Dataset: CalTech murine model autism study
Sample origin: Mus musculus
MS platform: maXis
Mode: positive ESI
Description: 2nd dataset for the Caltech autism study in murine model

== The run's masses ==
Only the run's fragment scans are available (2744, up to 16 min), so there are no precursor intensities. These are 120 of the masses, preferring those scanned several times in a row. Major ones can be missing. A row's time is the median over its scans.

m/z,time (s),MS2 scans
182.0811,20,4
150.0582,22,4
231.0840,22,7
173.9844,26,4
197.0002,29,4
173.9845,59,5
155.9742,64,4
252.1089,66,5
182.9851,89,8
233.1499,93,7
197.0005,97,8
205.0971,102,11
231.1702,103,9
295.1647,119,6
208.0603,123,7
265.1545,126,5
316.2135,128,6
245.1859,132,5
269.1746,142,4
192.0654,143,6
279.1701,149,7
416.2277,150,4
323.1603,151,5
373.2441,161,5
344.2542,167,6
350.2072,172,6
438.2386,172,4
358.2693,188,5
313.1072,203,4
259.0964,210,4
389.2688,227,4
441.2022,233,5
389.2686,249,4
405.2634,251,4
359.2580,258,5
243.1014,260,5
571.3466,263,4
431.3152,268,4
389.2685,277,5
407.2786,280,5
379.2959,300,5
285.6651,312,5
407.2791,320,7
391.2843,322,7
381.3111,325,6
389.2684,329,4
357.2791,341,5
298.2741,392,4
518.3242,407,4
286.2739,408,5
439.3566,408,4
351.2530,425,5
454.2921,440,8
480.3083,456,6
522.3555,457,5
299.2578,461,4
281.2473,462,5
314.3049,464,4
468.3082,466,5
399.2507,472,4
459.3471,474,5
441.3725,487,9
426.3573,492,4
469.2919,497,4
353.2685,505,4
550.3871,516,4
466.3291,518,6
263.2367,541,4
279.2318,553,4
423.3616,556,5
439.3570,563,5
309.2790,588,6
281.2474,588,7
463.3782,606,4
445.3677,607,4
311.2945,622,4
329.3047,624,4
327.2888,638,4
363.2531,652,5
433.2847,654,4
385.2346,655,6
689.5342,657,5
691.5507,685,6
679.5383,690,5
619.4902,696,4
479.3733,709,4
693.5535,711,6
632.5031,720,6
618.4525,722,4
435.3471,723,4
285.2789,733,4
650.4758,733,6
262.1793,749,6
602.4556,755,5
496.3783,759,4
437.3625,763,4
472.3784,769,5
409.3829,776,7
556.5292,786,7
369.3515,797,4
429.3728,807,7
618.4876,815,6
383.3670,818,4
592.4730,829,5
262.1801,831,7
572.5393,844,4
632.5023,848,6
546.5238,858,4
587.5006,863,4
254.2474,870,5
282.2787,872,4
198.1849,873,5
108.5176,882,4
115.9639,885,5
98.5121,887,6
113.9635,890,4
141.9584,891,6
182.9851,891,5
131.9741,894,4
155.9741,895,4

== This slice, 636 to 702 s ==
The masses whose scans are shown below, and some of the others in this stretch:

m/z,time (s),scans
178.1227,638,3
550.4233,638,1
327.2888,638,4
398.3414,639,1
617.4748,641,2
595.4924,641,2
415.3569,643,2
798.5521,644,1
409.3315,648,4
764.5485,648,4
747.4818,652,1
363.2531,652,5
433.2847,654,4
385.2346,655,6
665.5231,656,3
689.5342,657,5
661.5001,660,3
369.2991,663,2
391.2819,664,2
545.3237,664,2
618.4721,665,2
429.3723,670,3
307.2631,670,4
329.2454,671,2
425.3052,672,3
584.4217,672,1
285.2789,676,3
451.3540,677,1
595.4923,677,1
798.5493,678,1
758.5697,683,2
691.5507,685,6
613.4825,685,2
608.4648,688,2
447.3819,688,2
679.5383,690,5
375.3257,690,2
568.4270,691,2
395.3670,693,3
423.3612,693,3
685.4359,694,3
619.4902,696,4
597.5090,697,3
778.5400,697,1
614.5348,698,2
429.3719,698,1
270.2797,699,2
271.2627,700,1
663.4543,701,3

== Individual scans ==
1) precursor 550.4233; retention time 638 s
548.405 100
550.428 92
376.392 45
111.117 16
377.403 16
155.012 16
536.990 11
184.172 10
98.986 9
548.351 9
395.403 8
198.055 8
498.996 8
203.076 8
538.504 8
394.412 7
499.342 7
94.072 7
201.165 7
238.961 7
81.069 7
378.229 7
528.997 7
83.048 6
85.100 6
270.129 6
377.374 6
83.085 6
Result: Small ions: 111.117 C8H15+, 81.069 C6H9+.

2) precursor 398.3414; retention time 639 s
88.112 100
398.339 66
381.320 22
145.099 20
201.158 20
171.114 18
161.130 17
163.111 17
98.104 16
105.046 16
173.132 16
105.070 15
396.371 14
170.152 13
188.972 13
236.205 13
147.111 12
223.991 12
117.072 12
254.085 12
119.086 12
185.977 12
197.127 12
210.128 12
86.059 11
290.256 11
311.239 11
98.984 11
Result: Small ions: 173.132 C13H17+, 163.111 C11H15O+, 88.112 C5H14N+. Ranked ion formulas (unconfirmed): C27H44NO+ 0.12.

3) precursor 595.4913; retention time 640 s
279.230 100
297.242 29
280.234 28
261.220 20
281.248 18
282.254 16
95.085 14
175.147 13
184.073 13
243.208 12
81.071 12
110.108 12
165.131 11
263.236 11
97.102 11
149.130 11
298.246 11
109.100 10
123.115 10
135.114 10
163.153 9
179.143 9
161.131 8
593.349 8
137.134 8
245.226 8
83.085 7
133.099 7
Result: Likely formula C36H66O6 ([M+H]+, ion C36H67O6+).

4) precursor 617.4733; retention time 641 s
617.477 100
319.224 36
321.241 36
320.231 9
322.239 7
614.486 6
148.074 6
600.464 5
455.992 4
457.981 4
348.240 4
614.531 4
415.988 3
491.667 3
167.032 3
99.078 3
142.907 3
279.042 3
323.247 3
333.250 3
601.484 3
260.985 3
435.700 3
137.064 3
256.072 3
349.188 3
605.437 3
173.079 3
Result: Elutes with scan 3, and the two masses fit one molecule, C36H66O6, as [M+H]+ there and [M+Na]+ here. That would make the ion C36H66NaO6+.
Peak assignments:
  173.079: C6H14NaO4+
  319.224: C18H32NaO3+
  321.241: C20H33O3+
  617.477: C36H66NaO6+ (precursor)

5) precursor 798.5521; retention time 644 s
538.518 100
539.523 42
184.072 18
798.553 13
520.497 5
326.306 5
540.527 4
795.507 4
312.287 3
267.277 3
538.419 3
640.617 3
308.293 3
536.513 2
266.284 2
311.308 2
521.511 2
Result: Likely formula C40H80NO12P ([M+H]+, ion C40H81NO12P+). Likely class: Sphingolipids.
Peak assignments:
  184.072: C5H15NO4P+
  326.306: C20H40NO2+
  538.518: C34H68NO3+
  798.553: C40H81NO12P+ (precursor)

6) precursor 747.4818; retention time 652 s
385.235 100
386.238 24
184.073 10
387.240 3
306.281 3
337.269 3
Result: Composition C44H68NaO8+; not identified further.
Peak assignments:
  385.235: C22H34NaO4+

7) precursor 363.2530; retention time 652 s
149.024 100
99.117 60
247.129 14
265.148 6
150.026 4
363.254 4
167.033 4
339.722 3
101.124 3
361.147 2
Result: [M+H]+ of C22H34O4; a weak lead is Diheptyl phthalate, CCCCCCCOC(=O)c1ccccc1C(=O)OCCCCCCC or something close to it. A better scan would help confirm this.
Candidates for C22H34O4 [M+H]+, with the chance of each:
  0.16 Diheptyl phthalate, CCCCCCCOC(=O)c1ccccc1C(=O)OCCCCCCC
  0.04 Diisoheptyl phthalate, CC(C)CCCCOC(=O)c1ccccc1C(=O)OCCCCC(C)C
  0.80 none of these
Peak assignments:
  99.117: C7H15+
  149.024: C8H5O3+
  363.254: C22H35O4+ (precursor)

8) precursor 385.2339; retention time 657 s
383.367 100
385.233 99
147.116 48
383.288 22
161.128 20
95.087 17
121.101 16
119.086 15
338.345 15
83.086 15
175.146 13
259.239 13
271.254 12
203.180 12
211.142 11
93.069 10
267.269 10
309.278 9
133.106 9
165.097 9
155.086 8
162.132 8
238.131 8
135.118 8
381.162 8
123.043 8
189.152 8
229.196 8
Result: Appears at about the same time as scan 7, and together they fit one molecule, C22H34O4, as [M+H]+ there and [M+Na]+ here. So this ion is probably C22H34NaO4+.

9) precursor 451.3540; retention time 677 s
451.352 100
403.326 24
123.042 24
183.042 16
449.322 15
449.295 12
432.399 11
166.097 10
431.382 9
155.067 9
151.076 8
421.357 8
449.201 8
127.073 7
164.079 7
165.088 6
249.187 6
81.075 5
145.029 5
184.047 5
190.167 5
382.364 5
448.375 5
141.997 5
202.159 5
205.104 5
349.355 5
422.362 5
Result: Small ions: 166.097 C8H12N3O+, 151.076 C9H11O2+.

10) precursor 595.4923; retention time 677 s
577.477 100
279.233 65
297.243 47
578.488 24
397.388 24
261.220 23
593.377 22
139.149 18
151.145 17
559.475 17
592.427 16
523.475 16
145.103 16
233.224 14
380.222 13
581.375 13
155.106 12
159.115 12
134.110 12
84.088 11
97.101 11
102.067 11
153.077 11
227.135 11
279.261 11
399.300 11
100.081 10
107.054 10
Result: Tentative composition C36H67O6+.

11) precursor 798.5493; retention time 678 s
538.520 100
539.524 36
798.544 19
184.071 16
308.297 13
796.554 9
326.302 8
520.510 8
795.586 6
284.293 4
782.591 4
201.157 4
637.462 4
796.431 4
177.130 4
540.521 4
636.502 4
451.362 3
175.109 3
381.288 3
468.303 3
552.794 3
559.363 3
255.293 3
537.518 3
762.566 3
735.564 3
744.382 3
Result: Probably PI-Cer 34:0;O3, C40H80NO12P, as [M+H]+.
Peak assignments:
  538.520: C34H68NO3+
  798.544: C40H81NO12P+ (precursor)

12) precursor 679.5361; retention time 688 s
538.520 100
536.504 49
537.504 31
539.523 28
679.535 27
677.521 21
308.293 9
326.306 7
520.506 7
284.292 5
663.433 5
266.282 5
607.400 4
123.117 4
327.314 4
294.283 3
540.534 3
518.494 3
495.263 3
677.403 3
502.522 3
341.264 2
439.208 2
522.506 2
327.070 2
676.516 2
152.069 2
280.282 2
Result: [M+H]+ of PE-Cer 34:0;O3, C36H75N2O7P.
Peak assignments:
  326.306: C20H40NO2+
  536.504: C34H66NO3+
  538.520: C34H68NO3+
  679.535: C36H76N2O7P+ (precursor)

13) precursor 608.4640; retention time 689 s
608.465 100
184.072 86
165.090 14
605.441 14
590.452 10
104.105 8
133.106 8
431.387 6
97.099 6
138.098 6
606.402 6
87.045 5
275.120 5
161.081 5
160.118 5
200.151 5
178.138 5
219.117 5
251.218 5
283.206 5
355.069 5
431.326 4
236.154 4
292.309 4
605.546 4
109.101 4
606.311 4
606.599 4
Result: Likely formula C32H66NO7P ([M+H]+, ion C32H67NO7P+). Likely class: Glycerophospholipids.
Peak assignments:
  87.045: C4H7O2+
  109.101: C8H13+
  161.081: C7H13O4+
  165.090: C10H13O2+
  184.072: C5H15NO4P+
  219.117: C17H15+
  431.387: C29H51O2+
  590.452: C32H65NO6P+
  608.465: C32H67NO7P+ (precursor)

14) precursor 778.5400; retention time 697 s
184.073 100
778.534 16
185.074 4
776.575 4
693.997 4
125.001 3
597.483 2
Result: Lipid: PC 36:6 (C44H76NO8P, [M+H]+). Sum composition; the individual chains are not resolved.
Peak assignments:
  184.073: C5H15NO4P+
  778.534: C44H77NO8P+ (precursor)

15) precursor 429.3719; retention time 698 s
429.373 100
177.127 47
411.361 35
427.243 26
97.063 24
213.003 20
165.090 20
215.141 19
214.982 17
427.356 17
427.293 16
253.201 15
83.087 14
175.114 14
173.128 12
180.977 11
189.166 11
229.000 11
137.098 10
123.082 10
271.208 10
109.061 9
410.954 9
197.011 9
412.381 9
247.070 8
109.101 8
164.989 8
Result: Tentative composition C29H49O2+.

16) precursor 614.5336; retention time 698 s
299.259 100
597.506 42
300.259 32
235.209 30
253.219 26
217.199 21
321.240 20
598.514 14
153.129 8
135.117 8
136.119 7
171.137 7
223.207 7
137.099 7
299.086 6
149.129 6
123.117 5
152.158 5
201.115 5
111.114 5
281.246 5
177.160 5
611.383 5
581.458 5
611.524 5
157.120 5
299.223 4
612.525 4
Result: Tentative composition C36H72NO6+. This ion alone may not settle the call.

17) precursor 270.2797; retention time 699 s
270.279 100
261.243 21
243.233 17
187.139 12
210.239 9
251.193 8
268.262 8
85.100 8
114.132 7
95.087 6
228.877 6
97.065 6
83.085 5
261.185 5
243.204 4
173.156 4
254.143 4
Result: Tentative composition C17H36NO+. A better scan would help confirm this.

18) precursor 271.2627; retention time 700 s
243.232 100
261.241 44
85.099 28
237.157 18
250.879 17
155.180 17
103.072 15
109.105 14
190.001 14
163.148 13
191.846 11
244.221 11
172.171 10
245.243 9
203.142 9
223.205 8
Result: [M+H]+ of C17H34O2; a weak lead is Ethyl pentadecanoate, CCCCCCCCCCCCCCC(=O)OCC or something close to it.

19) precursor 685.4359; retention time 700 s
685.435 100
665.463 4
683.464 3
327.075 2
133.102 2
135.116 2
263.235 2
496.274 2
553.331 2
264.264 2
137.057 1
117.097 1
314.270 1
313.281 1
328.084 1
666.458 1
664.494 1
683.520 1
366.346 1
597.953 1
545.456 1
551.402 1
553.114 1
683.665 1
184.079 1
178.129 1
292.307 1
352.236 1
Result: Tentative composition C42H63NaO4P+. This ion alone may not settle the call.

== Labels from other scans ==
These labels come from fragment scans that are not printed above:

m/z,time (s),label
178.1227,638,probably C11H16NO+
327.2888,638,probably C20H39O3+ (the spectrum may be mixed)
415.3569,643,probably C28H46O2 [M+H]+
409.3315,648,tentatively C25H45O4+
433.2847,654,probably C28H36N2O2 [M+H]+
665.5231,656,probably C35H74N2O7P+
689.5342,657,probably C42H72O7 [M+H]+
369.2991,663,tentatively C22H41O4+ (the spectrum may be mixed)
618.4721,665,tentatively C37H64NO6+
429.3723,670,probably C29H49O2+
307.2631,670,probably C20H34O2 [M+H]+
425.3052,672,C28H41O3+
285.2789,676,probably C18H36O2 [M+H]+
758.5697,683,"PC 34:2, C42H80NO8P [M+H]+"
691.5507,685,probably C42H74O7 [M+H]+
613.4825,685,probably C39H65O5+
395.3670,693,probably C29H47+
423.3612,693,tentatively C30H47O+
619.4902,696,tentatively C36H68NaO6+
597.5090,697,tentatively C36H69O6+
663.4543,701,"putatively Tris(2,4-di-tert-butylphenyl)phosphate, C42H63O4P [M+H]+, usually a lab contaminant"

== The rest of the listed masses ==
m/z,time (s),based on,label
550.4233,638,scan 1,not assigned
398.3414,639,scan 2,not assigned
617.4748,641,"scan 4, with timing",probably [M+Na]+ of the molecule that gives 595.4924 (C36H66O6)
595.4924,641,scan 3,probably C36H66O6 [M+H]+
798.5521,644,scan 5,probably C40H80NO12P [M+H]+
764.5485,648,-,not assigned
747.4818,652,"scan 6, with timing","probably [2M+Na]+ of the molecule that gives 363.2531 (tentatively Diheptyl phthalate or an isomer), usually a lab contaminant"
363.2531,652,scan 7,"tentatively Diheptyl phthalate or an isomer, C22H34O4 [M+H]+, usually a lab contaminant"
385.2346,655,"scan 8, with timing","probably [M+Na]+ of the molecule that gives 363.2531 (tentatively Diheptyl phthalate or an isomer), usually a lab contaminant"
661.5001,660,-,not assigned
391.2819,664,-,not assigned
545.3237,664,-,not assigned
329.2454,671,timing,probably [M+Na]+ of the molecule that gives 307.2631 (C20H34O2)
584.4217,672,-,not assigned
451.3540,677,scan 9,not assigned
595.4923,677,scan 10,tentatively C36H67O6+
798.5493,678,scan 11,"likely PI-Cer 34:0;O3, C40H80NO12P [M+H]+"
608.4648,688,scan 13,probably C32H66NO7P [M+H]+
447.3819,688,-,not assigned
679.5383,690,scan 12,"PE-Cer 34:0;O3, C36H75N2O7P [M+H]+"
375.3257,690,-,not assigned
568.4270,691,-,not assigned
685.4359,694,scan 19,tentatively C42H63NaO4P+
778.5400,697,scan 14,"PC 36:6, C44H76NO8P [M+H]+"
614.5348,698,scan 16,tentatively C36H72NO6+
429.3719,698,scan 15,tentatively C29H49O2+
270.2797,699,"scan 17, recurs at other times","tentatively C17H36NO+ (perhaps background, or a peak's tail)"
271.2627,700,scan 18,"tentatively Ethyl pentadecanoate or an isomer, C17H34O2 [M+H]+"

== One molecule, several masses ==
- At 641 s, 2 masses probably come from one molecule, C36H66O6: 595.4924 [M+H]+ and 617.4748 [M+Na]+.
- At 652 s, 3 masses probably come from one molecule, tentatively Diheptyl phthalate or an isomer (C22H34O4), usually a lab contaminant: 363.2531 [M+H]+, 385.2346 [M+Na]+ and 747.4818 [2M+Na]+.
- At 670 s, 2 masses probably come from one molecule, C20H34O2: 307.2631 [M+H]+ and 329.2454 [M+Na]+.